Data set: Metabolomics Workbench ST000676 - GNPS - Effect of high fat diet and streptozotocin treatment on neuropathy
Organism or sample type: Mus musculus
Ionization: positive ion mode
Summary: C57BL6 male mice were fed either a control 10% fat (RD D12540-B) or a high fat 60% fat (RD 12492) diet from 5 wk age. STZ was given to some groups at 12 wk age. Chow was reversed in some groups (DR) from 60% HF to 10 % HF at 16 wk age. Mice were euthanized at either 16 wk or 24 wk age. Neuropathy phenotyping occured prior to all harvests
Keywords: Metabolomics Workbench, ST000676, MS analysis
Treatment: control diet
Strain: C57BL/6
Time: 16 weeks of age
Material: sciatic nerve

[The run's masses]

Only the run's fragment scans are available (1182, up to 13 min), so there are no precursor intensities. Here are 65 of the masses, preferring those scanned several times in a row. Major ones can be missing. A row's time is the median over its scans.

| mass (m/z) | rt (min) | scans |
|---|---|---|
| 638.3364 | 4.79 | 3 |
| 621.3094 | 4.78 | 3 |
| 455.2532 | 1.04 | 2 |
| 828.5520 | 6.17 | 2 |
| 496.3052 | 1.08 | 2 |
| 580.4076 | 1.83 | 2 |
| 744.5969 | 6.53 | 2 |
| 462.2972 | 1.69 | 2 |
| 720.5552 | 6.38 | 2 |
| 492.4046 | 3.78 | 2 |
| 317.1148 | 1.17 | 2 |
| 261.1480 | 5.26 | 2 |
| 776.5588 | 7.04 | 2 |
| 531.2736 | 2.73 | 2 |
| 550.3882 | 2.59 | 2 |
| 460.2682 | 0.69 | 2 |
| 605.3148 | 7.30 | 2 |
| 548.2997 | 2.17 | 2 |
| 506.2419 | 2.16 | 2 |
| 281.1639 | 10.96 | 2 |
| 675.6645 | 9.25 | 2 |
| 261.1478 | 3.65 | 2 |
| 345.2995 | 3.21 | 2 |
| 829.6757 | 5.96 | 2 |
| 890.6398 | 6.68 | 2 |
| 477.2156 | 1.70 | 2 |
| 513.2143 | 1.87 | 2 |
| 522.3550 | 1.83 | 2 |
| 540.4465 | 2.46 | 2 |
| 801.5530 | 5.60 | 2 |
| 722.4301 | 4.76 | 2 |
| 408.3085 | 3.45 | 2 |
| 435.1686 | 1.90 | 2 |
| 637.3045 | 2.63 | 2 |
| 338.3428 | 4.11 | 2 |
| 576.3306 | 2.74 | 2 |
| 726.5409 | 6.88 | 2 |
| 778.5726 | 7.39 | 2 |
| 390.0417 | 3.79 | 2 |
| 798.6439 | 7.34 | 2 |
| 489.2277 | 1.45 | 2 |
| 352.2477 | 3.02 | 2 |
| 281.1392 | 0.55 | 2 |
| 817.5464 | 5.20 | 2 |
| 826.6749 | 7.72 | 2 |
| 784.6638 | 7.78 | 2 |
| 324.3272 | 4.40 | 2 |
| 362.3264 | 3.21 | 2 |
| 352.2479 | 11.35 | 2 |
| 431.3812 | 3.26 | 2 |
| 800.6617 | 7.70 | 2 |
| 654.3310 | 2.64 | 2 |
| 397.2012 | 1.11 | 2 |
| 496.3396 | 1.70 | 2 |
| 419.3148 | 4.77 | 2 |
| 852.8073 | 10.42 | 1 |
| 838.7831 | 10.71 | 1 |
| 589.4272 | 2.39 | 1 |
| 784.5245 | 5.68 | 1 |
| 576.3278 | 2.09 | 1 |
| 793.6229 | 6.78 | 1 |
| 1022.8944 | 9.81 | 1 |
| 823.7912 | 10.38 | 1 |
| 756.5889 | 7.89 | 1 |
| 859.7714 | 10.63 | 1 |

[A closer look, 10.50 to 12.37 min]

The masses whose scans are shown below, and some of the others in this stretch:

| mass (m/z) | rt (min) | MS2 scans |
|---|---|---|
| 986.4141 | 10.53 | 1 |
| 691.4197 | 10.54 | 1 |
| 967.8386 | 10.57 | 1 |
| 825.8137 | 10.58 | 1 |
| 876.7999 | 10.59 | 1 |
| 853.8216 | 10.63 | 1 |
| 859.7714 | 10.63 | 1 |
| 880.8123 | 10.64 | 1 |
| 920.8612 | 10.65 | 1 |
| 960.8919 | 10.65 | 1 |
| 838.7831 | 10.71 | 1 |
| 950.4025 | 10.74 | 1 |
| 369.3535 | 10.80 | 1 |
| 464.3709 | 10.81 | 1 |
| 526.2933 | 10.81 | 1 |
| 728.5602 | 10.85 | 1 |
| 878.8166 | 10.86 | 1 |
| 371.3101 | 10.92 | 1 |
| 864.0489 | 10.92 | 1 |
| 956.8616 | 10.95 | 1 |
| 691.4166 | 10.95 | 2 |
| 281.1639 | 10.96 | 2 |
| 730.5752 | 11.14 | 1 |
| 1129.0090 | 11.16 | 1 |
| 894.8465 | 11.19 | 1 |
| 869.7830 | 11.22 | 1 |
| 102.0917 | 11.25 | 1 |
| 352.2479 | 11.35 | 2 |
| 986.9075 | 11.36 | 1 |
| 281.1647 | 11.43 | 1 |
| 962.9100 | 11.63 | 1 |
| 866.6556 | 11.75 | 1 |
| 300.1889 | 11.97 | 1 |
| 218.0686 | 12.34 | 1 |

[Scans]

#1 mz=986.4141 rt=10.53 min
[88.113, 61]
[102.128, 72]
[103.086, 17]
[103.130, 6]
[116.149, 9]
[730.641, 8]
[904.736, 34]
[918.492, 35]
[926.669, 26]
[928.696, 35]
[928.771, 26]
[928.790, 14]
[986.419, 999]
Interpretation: Low-mass fragments fit 103.086 C4H11N2O+, 102.128 C6H16N+, 88.113 C5H14N+.

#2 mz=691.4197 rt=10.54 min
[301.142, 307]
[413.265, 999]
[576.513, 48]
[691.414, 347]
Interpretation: Ion formula probably C40H60NaO8+.
Assigned peaks:
- 413.265 C24H38NaO4+
- 691.414 C40H60NaO8+ precursor

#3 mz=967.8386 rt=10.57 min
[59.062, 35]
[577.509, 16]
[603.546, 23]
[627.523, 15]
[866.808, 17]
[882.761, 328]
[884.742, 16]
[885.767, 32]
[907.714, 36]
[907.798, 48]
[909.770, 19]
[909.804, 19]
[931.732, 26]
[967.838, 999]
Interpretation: Ion formula probably C61H111N2O6+. This ion alone may not settle the call.
Assigned peaks:
- 577.509 C39H65N2O+
- 882.761 C57H102O6+•
- 907.798 C59H105NO5+•
- 909.804 C58H105N2O5+ (loss of C3H6O)
- 967.838 C61H111N2O6+ precursor

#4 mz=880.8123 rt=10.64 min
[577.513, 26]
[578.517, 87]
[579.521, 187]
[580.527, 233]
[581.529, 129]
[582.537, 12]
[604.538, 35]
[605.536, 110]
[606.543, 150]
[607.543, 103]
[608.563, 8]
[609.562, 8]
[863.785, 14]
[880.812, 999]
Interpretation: Ion formula probably C55H108NO6+. What was isolated is the M+2 isotope of that ion.

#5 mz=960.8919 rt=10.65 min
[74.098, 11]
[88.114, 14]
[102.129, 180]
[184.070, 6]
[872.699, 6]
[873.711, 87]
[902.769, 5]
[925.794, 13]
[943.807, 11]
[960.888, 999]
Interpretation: Ion formula probably C61H118NO6+. This scan alone may not settle the call.

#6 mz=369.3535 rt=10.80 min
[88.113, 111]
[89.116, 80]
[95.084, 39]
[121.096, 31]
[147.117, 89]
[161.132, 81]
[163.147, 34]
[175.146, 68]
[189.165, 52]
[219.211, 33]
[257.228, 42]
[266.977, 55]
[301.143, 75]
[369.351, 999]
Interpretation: Ion formula C27H45+; adduct and structure open.

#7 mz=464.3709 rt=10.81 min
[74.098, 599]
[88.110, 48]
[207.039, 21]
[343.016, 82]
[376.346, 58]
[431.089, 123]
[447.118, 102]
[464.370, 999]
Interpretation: Ion formula probably C28H50NO4+. This scan alone may not settle the call.

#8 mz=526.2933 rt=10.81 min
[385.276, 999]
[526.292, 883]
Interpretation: Ion formula probably C27H45NO7P+. This scan alone may not settle the call.

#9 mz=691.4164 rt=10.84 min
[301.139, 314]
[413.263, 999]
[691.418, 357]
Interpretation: Ion formula probably C40H60NaO8+.
Assigned peaks:
- 301.139 C16H22NaO4+
- 413.263 C24H38NaO4+
- 691.418 C40H60NaO8+ precursor

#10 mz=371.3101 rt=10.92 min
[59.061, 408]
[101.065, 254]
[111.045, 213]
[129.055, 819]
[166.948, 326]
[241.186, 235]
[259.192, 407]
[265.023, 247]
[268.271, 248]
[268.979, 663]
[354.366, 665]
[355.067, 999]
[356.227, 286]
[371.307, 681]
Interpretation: Low-mass fragments fit 129.055 C6H9O3+.

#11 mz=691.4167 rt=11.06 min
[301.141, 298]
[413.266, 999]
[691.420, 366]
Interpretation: Ion formula probably C40H60NaO8+.

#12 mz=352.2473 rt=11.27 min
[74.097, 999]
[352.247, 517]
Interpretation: Ion formula C20H34NO4+; adduct and structure open. This scan alone may not settle the call.

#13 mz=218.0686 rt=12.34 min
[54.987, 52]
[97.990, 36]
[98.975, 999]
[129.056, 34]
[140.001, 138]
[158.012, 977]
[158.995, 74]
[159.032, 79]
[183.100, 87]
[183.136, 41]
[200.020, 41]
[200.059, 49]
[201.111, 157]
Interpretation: Probably not a sample metabolite as such: calcium adduct ion, CaC7H16NO4+.

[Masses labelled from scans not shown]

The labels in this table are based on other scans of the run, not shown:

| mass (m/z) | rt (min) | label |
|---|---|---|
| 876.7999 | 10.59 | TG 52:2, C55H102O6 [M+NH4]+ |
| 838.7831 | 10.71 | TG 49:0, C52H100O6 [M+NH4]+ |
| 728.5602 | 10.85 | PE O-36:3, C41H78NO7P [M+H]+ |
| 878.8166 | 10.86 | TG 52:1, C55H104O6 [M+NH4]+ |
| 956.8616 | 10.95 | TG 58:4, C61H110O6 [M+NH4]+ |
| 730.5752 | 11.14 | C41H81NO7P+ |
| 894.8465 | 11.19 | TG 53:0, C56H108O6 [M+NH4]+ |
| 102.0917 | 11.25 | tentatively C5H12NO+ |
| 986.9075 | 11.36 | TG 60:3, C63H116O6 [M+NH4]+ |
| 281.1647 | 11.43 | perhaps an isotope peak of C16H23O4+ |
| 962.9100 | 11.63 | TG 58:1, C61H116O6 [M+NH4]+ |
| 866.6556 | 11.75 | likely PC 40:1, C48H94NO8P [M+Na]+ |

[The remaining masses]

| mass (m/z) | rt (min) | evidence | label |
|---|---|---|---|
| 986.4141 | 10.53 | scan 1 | unknown |
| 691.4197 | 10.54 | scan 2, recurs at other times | tentatively C40H60NaO8+ (perhaps background, or a peak's tail) |
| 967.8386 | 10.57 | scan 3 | tentatively C61H111N2O6+ |
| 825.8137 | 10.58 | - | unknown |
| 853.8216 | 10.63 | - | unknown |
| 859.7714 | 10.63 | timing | probably [M+H]+ of the molecule that gives 876.7999 (TG 52:2) |
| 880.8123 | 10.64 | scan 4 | perhaps an isotope peak of C55H108NO6+ |
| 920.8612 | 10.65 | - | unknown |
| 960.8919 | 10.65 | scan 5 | tentatively C61H118NO6+ |
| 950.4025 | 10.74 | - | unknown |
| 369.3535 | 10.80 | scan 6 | probably C27H45+ |
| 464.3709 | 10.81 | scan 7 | tentatively C28H50NO4+ |
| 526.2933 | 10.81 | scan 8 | tentatively C27H45NO7P+ |
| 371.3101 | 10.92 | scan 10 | unknown |
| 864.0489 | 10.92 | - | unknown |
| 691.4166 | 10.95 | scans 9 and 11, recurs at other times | tentatively C40H60NaO8+ (perhaps background, or a peak's tail) |
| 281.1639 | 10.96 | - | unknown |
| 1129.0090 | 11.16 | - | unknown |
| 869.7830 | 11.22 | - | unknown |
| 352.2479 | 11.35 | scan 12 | probably C20H34NO4+ |
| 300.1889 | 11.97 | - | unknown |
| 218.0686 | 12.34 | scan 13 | probably a calcium adduct ion |

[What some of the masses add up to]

- At 10.59 min, 2 masses probably come from one molecule, TG 52:2 (C55H102O6): 876.7999 [M+NH4]+ and 859.7714 [M+H]+.